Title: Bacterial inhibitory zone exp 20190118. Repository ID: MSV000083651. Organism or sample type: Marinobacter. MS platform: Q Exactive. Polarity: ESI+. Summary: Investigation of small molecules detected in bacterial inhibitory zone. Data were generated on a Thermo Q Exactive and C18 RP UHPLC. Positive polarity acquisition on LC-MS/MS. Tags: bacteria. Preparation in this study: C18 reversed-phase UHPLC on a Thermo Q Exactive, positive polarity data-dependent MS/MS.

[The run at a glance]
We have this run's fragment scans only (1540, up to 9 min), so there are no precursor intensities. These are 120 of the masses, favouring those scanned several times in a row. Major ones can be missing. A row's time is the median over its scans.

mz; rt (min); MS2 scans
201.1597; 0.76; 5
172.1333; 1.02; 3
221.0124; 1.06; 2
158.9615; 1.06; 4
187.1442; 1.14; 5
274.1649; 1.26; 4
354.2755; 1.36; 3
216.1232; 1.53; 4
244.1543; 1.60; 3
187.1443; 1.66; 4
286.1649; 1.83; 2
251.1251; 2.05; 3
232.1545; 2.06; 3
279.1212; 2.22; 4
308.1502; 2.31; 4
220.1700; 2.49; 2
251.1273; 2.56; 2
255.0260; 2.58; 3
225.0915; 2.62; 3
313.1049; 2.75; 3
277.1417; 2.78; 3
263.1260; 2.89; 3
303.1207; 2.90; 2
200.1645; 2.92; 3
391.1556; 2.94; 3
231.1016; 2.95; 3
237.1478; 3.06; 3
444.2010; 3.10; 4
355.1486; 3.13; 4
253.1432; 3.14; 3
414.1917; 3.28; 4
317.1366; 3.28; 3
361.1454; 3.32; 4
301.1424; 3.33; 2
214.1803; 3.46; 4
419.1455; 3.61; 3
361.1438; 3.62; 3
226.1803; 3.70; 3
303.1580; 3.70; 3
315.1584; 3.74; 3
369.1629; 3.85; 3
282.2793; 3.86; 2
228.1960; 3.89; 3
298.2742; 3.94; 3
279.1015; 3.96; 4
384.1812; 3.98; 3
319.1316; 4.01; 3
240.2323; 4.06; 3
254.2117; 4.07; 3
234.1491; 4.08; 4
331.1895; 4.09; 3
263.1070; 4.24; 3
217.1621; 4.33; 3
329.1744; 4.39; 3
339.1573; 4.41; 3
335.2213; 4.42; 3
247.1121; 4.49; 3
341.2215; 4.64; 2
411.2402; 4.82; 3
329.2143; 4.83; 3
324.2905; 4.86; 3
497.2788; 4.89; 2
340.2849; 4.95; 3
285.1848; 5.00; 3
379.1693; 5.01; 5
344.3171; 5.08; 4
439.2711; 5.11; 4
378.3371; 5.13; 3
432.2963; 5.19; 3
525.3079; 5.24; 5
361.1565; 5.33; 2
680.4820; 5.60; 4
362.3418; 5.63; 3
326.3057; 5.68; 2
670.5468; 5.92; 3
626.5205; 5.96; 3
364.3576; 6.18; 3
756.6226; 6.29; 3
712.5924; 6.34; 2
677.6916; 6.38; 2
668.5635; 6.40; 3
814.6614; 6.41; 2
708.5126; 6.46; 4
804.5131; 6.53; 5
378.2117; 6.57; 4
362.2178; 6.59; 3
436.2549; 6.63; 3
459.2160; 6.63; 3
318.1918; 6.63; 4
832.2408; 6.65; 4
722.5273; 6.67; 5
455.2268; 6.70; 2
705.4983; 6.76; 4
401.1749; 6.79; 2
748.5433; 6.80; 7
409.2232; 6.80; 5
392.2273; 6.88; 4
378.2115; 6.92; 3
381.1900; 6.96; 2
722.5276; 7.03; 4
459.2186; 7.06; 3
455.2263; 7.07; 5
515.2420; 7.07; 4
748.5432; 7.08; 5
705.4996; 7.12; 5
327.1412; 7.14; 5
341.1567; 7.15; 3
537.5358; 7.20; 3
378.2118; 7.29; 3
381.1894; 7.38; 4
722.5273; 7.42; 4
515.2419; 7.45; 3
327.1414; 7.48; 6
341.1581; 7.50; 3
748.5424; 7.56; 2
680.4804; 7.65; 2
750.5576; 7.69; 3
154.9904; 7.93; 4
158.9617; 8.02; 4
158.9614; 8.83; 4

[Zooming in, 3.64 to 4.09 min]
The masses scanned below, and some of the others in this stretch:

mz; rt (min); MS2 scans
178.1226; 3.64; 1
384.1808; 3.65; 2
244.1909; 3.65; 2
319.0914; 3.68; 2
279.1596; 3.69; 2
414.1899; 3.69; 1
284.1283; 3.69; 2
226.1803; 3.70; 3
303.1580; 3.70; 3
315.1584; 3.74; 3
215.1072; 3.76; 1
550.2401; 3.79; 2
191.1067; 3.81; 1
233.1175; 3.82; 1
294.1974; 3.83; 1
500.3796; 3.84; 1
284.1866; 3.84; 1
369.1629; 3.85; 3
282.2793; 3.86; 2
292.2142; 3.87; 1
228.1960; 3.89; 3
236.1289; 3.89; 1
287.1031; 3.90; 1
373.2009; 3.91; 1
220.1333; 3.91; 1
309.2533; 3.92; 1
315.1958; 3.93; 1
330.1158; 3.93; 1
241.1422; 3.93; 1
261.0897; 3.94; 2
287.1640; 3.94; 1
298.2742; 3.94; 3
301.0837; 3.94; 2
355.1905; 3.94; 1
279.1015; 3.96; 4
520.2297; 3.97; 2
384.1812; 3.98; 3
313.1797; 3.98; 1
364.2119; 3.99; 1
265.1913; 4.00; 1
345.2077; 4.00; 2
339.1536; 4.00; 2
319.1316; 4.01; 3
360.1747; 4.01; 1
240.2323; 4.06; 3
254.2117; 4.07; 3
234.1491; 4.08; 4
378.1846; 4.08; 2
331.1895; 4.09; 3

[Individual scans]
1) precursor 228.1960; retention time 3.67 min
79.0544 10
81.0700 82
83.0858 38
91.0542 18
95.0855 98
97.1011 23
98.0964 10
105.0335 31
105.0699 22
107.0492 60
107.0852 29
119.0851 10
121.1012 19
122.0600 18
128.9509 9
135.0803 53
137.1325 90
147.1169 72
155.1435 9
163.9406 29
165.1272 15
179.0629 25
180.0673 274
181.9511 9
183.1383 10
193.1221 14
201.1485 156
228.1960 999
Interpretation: Ion formula probably C13H26NO2+. This scan alone may not settle the call.

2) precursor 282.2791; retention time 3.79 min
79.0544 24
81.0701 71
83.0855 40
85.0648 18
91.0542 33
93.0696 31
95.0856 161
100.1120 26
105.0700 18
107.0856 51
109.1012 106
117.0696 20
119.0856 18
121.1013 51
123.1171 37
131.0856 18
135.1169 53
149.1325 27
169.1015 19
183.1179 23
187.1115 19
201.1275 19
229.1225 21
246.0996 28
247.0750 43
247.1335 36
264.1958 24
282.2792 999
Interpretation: C18H36NO+; most likely C18H35NO as [M+H]+. No structure assigned. (p = 0.82).
Annotated peaks: 282.2792 C18H36NO+ precursor; 149.1325 C11H17+; 135.1169 C10H15+; 123.1171 C9H15+; 121.1013 C9H13+; 119.0856 C9H11+; 109.1012 C8H13+; 107.0856 C8H11+; 105.0700 C8H9+; 100.1120 C6H14N+; 95.0856 C7H11+; 93.0696 C7H9+; 91.0542 C7H7+; 85.0648 C5H9O+; 83.0855 C6H11+; 81.0701 C6H9+; 79.0544 C6H7+

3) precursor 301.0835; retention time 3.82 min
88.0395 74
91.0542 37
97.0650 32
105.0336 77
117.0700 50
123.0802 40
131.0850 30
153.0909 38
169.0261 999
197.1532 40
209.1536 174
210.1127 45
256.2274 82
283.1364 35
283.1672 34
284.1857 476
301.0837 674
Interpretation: C18H14NaO3+; most likely C18H14O3 as [M+Na]+. No structure assigned. Another ion of the same compound would help confirm this. (p = 0.83).
Annotated peaks: 301.0837 C18H14NaO3+ precursor; 169.0261 C9H6NaO2+; 117.0700 C9H9+; 105.0336 C7H5O+

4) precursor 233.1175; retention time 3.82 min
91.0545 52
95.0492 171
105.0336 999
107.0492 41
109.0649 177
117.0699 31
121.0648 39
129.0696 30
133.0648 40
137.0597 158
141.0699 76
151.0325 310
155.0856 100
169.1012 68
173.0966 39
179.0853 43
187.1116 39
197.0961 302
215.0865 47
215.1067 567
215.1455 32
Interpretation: Precursor loses H2O to 215.1067, 2 H2O to 197.0961. Fragments with one fitting formula: 155.0856 C12H11+, 141.0699 C11H9+, 91.0545 C7H7+. No formula scored well. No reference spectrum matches.

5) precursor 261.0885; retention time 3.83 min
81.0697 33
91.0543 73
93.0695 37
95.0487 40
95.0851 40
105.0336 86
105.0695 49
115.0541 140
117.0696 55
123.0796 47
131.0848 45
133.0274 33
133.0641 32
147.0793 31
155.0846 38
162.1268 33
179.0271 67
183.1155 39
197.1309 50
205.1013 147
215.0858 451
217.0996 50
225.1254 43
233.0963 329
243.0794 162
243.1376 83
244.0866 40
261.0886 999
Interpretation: Ion formula probably C18H13O2+. (p = 0.63).
Annotated peaks: 261.0886 C18H13O2+ precursor; 243.0794 C18H11O+; 233.0963 C17H13O+; 217.0996 C17H13+; 215.0858 C17H11+; 205.1013 C16H13+; 133.0274 C8H5O2+; 115.0541 C9H7+; 105.0336 C7H5O+; 95.0487 C6H7O+; 91.0543 C7H7+

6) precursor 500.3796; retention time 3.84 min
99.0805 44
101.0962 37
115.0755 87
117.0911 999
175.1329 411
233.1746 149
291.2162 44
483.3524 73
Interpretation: Likely PPG (8), CC(O)COC(C)COC(C)COC(C)COC(C)COC(C)COC(C)COC(C)CO (C24H50O9, [M+NH4]+). (p = 0.77).
Structure candidates for C24H50O9 [M+NH4]+, most likely first: PPG (8), CC(O)COC(C)COC(C)COC(C)COC(C)COC(C)COC(C)COC(C)CO, p=77%; OCCCOCCCOCCCOCCCOCCCOCCCOCCCOCCCO, p=5%; CC(O)COC(C)COC(C)COC(C)COCC(C)OCC(C)OCC(C)OCC(C)O, p=4%; none of these, p=14%
Annotated peaks: 483.3524 C24H51O9+; 233.1746 C12H25O4+; 175.1329 C9H19O3+; 117.0911 C6H13O2+; 115.0755 C6H11O2+; 99.0805 C6H11O+

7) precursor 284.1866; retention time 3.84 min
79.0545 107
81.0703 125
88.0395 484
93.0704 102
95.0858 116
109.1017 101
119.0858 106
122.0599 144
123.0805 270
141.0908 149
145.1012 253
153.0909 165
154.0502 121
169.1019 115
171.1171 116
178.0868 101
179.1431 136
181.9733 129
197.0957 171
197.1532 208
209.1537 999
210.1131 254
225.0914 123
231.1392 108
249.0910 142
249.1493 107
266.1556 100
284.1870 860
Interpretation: Ion formula probably C15H26NO4+. (p = 0.82).
Annotated peaks: 284.1870 C15H26NO4+ precursor; 249.1493 C15H21O3+; 231.1392 C15H19O2+; 210.1131 C11H16NO3+; 209.1537 C13H21O2+; 197.1532 C12H21O2+; 179.1431 C12H19O+; 171.1171 C13H15+; 169.1019 C13H13+; 154.0502 C7H8NO3+; 153.0909 C9H13O2+; 145.1012 C11H13+; 141.0908 C8H13O2+; 123.0805 C8H11O+; 122.0599 C7H8NO+; 119.0858 C9H11+; 109.1017 C8H13+; 95.0858 C7H11+; 93.0704 C7H9+; 88.0395 C3H6NO2+; 81.0703 C6H9+; 79.0545 C6H7+

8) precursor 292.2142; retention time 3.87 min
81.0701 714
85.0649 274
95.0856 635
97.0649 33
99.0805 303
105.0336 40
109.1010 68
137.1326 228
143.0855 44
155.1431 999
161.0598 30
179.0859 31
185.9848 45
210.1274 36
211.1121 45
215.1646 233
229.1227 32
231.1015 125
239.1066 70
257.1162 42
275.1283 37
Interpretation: C14H30NO5+; most likely C14H26O5 as [M+NH4]+. No structure assigned. (p = 0.90).
Annotated peaks: 215.1646 C12H23O3+; 155.1431 C10H19O+; 143.0855 C11H11+; 137.1326 C10H17+; 109.1010 C8H13+; 105.0336 C7H5O+; 99.0805 C6H11O+; 95.0856 C7H11+; 85.0649 C5H9O+; 81.0701 C6H9+

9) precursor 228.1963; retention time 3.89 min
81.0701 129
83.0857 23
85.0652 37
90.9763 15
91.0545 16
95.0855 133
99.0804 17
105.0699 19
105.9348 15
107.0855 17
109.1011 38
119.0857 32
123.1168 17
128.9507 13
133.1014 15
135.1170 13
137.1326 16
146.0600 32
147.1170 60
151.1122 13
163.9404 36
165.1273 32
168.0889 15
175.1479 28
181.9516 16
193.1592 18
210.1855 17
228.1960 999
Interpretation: C13H26NO2+; most likely C13H25NO2 as [M+H]+. No structure assigned. (p = 0.87).
Structure candidates for C13H25NO2 [M+H]+, most likely first: 13-aminotridec-8-enoic acid, NCCCCC=CCCCCCCC(=O)O, p=24%; 1-(heptan-2-ylamino)cyclopentane-1-carboxylic acid, CCCCCC(C)NC1(C(=O)O)CCCC1, p=3%; none of these, p=73%
Annotated peaks: 228.1960 C13H26NO2+ precursor; 210.1855 C13H24NO+; 193.1592 C13H21O+; 175.1479 C13H19+; 165.1273 C11H17O+; 151.1122 C10H15O+; 147.1170 C11H15+; 137.1326 C10H17+; 135.1170 C10H15+; 133.1014 C10H13+; 123.1168 C9H15+; 119.0857 C9H11+; 109.1011 C8H13+; 107.0855 C8H11+; 105.0699 C8H9+; 99.0804 C6H11O+; 95.0855 C7H11+; 91.0545 C7H7+; 85.0652 C5H9O+; 83.0857 C6H11+; 81.0701 C6H9+

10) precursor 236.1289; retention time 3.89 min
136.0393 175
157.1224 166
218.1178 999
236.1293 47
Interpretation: Ion formula probably C13H18NO3+. (p = 0.65).
Annotated peaks: 236.1293 C13H18NO3+ precursor; 218.1178 C13H16NO2+; 136.0393 C7H6NO2+

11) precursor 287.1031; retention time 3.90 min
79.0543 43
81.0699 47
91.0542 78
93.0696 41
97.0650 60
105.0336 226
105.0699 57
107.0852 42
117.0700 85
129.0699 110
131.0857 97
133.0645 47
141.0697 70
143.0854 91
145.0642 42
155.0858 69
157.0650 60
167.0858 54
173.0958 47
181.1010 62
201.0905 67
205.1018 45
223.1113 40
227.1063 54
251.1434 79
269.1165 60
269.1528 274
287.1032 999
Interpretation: Fragments with one fitting formula: 155.0858 C12H11+, 131.0857 C10H11+, 129.0699 C10H9+, 117.0700 C9H9+, 105.0699 C8H9+, 91.0542 C7H7+, 81.0699 C6H9+, 79.0543 C6H7+. No formula scored well. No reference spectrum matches.

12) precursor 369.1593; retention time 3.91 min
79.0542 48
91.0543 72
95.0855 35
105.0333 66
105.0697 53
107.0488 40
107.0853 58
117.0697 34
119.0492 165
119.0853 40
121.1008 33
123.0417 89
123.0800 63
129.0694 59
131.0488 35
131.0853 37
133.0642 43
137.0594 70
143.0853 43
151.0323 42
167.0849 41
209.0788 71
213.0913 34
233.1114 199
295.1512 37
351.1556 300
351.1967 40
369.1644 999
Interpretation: C21H25N2O2S+; most likely C21H24N2O2S as [M+H]+. No structure assigned. This scan alone may not settle the call. (p = 0.77).
Annotated peaks: 369.1644 C21H25N2O2S+ precursor; 351.1556 C21H23N2OS+; 295.1512 C20H23S+; 233.1114 C13H17N2S+; 213.0913 C14H13O2+; 151.0323 C7H7N2S+; 143.0853 C11H11+; 137.0594 C8H9O2+; 133.0642 C9H9O+; 131.0853 C10H11+; 131.0488 C9H7O+; 129.0694 C10H9+; 123.0800 C8H11O+; 121.1008 C9H13+; 119.0853 C9H11+; 119.0492 C8H7O+; 117.0697 C9H9+; 107.0853 C8H11+; 107.0488 C7H7O+; 105.0697 C8H9+; 105.0333 C7H5O+; 95.0855 C7H11+; 91.0543 C7H7+; 79.0542 C6H7+

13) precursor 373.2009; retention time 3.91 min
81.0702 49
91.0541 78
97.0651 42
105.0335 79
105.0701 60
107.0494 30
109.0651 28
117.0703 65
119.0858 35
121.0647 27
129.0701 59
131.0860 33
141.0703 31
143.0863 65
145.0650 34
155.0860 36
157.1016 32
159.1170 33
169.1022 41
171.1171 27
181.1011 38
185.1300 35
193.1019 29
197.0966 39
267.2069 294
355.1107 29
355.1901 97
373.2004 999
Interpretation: Ion formula probably C22H29O5+. (p = 0.79).
Annotated peaks: 373.2004 C22H29O5+ precursor; 355.1901 C22H27O4+; 197.0966 C14H13O+; 193.1019 C15H13+; 181.1011 C14H13+; 171.1171 C13H15+; 169.1022 C13H13+; 159.1170 C12H15+; 157.1016 C12H13+; 155.0860 C12H11+; 145.0650 C10H9O+; 143.0863 C11H11+; 141.0703 C11H9+; 131.0860 C10H11+; 129.0701 C10H9+; 121.0647 C8H9O+; 119.0858 C9H11+; 117.0703 C9H9+; 109.0651 C7H9O+; 107.0494 C7H7O+; 105.0701 C8H9+; 105.0335 C7H5O+; 97.0651 C6H9O+; 91.0541 C7H7+; 81.0702 C6H9+

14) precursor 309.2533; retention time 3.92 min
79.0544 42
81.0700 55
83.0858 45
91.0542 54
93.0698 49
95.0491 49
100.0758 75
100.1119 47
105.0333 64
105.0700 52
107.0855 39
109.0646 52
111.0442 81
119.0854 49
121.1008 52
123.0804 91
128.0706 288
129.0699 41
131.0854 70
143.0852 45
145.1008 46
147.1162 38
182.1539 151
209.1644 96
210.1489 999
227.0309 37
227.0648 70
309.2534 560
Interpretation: C18H33N2O2+; most likely C18H32N2O2 as [M+H]+. No structure assigned. (p = 0.92).
Structure candidates for C18H32N2O2 [M+H]+, most likely first: N,N'-dicyclohexylhexanediamide, O=C(CCCCC(=O)NC1CCCCC1)NC1CCCCC1, p=48%; N,N'-bis[(E)-hex-1-enyl]hexanediamide, CCCCC=CNC(=O)CCCCC(=O)NC=CCCCC, p=3%; none of these, p=49%
Annotated peaks: 309.2534 C18H33N2O2+ precursor; 210.1489 C12H20NO2+; 209.1644 C12H21N2O+; 182.1539 C11H20NO+; 145.1008 C11H13+; 143.0852 C11H11+; 131.0854 C10H11+; 129.0699 C10H9+; 128.0706 C6H10NO2+; 123.0804 C8H11O+; 121.1008 C9H13+; 119.0854 C9H11+; 111.0442 C6H7O2+; 109.0646 C7H9O+; 105.0700 C8H9+; 105.0333 C7H5O+; 100.1119 C6H14N+; 100.0758 C5H10NO+; 95.0491 C6H7O+; 93.0698 C7H9+; 91.0542 C7H7+; 83.0858 C6H11+; 81.0700 C6H9+; 79.0544 C6H7+

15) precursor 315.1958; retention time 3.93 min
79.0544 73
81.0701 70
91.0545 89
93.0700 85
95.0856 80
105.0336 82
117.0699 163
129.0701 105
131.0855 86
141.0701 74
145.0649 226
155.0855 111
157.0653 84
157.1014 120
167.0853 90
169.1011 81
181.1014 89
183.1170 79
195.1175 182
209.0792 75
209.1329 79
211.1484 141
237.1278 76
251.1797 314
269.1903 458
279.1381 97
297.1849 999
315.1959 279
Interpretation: Composition C20H27O3+; not identified further. (p = 1.00).
Annotated peaks: 315.1959 C20H27O3+ precursor; 297.1849 C20H25O2+; 269.1903 C19H25O+; 251.1797 C19H23+; 237.1278 C17H17O+; 211.1484 C16H19+; 209.1329 C16H17+; 195.1175 C15H15+; 183.1170 C14H15+; 181.1014 C14H13+; 169.1011 C13H13+; 167.0853 C13H11+; 157.1014 C12H13+; 157.0653 C11H9O+; 155.0855 C12H11+; 145.0649 C10H9O+; 141.0701 C11H9+; 131.0855 C10H11+; 129.0701 C10H9+; 117.0699 C9H9+; 105.0336 C7H5O+; 95.0856 C7H11+; 93.0700 C7H9+; 91.0545 C7H7+; 81.0701 C6H9+; 79.0544 C6H7+

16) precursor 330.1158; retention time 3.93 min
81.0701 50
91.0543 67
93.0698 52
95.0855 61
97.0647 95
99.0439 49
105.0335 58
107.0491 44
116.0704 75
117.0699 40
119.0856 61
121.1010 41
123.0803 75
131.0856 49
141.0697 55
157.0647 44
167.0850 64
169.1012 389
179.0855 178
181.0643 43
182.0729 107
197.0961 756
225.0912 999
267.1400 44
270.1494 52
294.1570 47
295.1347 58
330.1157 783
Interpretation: Ion formula probably C18H20NO3S+. (p = 0.84).
Annotated peaks: 330.1157 C18H20NO3S+ precursor; 270.1494 C17H20NO2+; 267.1400 C18H19O2+; 225.0912 C15H13O2+; 197.0961 C14H13O+; 181.0643 C13H9O+; 179.0855 C14H11+; 169.1012 C13H13+; 167.0850 C13H11+; 157.0647 C11H9O+; 141.0697 C11H9+; 131.0856 C10H11+; 123.0803 C8H11O+; 121.1010 C9H13+; 119.0856 C9H11+; 117.0699 C9H9+; 116.0704 C5H10NO2+; 107.0491 C7H7O+; 105.0335 C7H5O+; 99.0439 C5H7O2+; 97.0647 C6H9O+; 95.0855 C7H11+; 93.0698 C7H9+; 91.0543 C7H7+; 81.0701 C6H9+

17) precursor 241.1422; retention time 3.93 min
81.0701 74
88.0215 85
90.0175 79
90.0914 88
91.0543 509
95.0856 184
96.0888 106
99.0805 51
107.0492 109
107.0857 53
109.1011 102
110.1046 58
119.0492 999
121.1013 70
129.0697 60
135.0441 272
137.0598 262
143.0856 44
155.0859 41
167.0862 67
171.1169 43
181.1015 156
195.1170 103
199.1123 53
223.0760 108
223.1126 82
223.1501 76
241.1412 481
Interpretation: Precursor loses C5H8O4 to 109.1011, C6H10O4 to 95.0856. Fragments with one fitting formula: 121.1013 C9H13+, 109.1011 C8H13+, 107.0857 C8H11+, 95.0856 C7H11+, 91.0543 C7H7+, 90.0914 C4H12NO+, 81.0701 C6H9+. No formula scored well. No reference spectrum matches.

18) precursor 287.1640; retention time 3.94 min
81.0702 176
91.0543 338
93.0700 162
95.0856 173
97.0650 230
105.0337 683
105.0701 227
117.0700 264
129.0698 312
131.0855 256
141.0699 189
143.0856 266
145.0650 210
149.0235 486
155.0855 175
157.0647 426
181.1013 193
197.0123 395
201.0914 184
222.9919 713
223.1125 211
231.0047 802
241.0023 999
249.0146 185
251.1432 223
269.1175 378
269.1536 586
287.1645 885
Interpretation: Ion formula probably C18H23O3+. (p = 0.80).
Annotated peaks: 287.1645 C18H23O3+ precursor; 269.1536 C18H21O2+; 251.1432 C18H19O+; 223.1125 C16H15O+; 201.0914 C13H13O2+; 181.1013 C14H13+; 157.0647 C11H9O+; 155.0855 C12H11+; 149.0235 C8H5O3+; 145.0650 C10H9O+; 143.0856 C11H11+; 141.0699 C11H9+; 131.0855 C10H11+; 129.0698 C10H9+; 117.0700 C9H9+; 105.0701 C8H9+; 105.0337 C7H5O+; 97.0650 C6H9O+; 95.0856 C7H11+; 93.0700 C7H9+; 91.0543 C7H7+; 81.0702 C6H9+

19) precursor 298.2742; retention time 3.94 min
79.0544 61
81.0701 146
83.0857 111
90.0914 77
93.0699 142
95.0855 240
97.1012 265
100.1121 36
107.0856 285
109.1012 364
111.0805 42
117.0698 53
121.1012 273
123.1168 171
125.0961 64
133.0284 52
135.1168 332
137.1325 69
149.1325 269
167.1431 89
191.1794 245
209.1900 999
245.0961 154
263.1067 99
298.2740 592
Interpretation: Composition C18H36NO2+; not identified further. (p = 0.91).
Annotated peaks: 298.2740 C18H36NO2+ precursor; 209.1900 C14H25O+; 167.1431 C11H19O+; 149.1325 C11H17+; 137.1325 C10H17+; 135.1168 C10H15+; 125.0961 C8H13O+; 123.1168 C9H15+; 121.1012 C9H13+; 117.0698 C9H9+; 111.0805 C7H11O+; 109.1012 C8H13+; 107.0856 C8H11+; 97.1012 C7H13+; 95.0855 C7H11+; 93.0699 C7H9+; 90.0914 C4H12NO+; 83.0857 C6H11+; 81.0701 C6H9+; 79.0544 C6H7+

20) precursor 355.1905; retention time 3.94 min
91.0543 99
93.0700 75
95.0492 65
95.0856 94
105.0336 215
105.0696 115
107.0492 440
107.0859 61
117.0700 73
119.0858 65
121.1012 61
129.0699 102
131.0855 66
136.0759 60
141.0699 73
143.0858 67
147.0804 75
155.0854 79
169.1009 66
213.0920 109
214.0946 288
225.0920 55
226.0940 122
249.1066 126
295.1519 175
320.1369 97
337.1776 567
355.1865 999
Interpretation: Fragments with one fitting formula: 143.0858 C11H11+, 141.0699 C11H9+, 131.0855 C10H11+, 129.0699 C10H9+, 121.1012 C9H13+, 119.0858 C9H11+, 117.0700 C9H9+, 107.0859 C8H11+, 95.0856 C7H11+, 93.0700 C7H9+, 91.0543 C7H7+. No formula scored well. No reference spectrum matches.

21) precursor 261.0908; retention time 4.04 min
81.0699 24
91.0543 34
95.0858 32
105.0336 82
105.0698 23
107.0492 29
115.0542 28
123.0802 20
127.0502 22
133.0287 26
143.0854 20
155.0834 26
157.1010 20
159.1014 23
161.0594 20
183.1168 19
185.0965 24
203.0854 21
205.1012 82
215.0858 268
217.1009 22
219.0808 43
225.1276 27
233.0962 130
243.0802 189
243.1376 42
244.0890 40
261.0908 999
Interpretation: Ion formula probably C18H13O2+. (p = 0.63).
Annotated peaks: 261.0908 C18H13O2+ precursor; 243.0802 C18H11O+; 233.0962 C17H13O+; 219.0808 C16H11O+; 217.1009 C17H13+; 215.0858 C17H11+; 205.1012 C16H13+; 203.0854 C16H11+; 161.0594 C10H9O2+; 133.0287 C8H5O2+; 115.0542 C9H7+; 107.0492 C7H7O+; 105.0336 C7H5O+; 91.0543 C7H7+

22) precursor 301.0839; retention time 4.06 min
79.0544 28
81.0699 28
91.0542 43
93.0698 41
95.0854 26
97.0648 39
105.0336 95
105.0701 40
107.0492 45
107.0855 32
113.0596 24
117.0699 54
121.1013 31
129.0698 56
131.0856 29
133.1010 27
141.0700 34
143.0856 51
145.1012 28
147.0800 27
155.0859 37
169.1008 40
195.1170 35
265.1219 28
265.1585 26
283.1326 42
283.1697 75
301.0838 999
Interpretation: C18H14NaO3+; most likely C18H14O3 as [M+Na]+. No structure assigned. Another ion of the same compound would help confirm this. (p = 0.78).
Annotated peaks: 301.0838 C18H14NaO3+ precursor; 155.0859 C12H11+; 147.0800 C10H11O+; 143.0856 C11H11+; 141.0700 C11H9+; 131.0856 C10H11+; 129.0698 C10H9+; 117.0699 C9H9+; 113.0596 C6H9O2+; 107.0492 C7H7O+; 105.0701 C8H9+; 105.0336 C7H5O+; 97.0648 C6H9O+; 93.0698 C7H9+; 91.0542 C7H7+; 81.0699 C6H9+; 79.0544 C6H7+

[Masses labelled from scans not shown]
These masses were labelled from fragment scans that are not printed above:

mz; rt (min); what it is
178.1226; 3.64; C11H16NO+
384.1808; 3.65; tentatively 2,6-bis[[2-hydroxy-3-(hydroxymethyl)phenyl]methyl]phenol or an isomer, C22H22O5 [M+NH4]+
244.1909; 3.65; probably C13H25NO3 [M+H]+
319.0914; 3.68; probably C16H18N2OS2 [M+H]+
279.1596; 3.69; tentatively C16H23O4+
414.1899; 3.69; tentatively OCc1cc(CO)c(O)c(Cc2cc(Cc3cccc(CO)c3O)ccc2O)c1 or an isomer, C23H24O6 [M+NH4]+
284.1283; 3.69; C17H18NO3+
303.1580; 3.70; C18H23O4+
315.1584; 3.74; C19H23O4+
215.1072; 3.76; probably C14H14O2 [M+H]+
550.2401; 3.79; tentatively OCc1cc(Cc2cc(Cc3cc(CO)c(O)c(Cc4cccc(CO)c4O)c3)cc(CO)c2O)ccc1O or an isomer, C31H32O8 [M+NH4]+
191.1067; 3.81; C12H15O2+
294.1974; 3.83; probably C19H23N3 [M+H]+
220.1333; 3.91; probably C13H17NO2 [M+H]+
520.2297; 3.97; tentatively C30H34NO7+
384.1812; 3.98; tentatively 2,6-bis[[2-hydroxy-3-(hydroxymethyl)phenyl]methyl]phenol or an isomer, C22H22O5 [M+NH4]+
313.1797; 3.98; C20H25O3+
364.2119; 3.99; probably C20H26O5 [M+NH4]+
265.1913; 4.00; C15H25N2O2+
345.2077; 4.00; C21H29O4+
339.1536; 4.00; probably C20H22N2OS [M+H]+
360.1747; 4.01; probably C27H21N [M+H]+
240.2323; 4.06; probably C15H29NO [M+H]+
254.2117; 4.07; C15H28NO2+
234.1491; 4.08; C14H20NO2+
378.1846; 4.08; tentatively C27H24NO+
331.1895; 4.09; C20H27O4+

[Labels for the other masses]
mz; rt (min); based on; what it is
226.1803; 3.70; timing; probably [M+H-H2O]+ of the molecule that gives 244.1909 (C13H25NO3)
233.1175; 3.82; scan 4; no label
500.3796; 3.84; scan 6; likely PPG (8), C24H50O9 [M+NH4]+, usually a lab contaminant
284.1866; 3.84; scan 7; tentatively C15H26NO4+
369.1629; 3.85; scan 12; probably C21H24N2O2S [M+H]+
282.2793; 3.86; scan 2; probably C18H35NO [M+H]+
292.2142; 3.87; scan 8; probably C14H26O5 [M+NH4]+
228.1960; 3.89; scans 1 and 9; probably C13H25NO2 [M+H]+
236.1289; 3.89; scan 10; tentatively C13H18NO3+
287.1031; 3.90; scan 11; no label
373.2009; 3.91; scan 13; tentatively C22H29O5+
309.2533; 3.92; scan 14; probably C18H32N2O2 [M+H]+
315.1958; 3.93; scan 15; C20H27O3+
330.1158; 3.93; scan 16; tentatively C18H20NO3S+
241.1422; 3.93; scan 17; no label
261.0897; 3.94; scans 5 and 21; tentatively C18H13O2+
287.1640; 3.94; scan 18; tentatively C18H23O3+
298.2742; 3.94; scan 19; C18H36NO2+
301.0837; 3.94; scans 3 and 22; probably C18H14O3 [M+Na]+
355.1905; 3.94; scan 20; no label
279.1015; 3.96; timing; probably [M+H]+ of the molecule that gives 301.0837 (C18H14O3)
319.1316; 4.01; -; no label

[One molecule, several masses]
- At 3.65 min, 2 masses probably come from one molecule, C13H25NO3: 244.1909 [M+H]+ and 226.1803 [M+H-H2O]+.
- At 3.94 min, 2 masses probably come from one molecule, C18H14O3: 301.0837 [M+Na]+ and 279.1015 [M+H]+.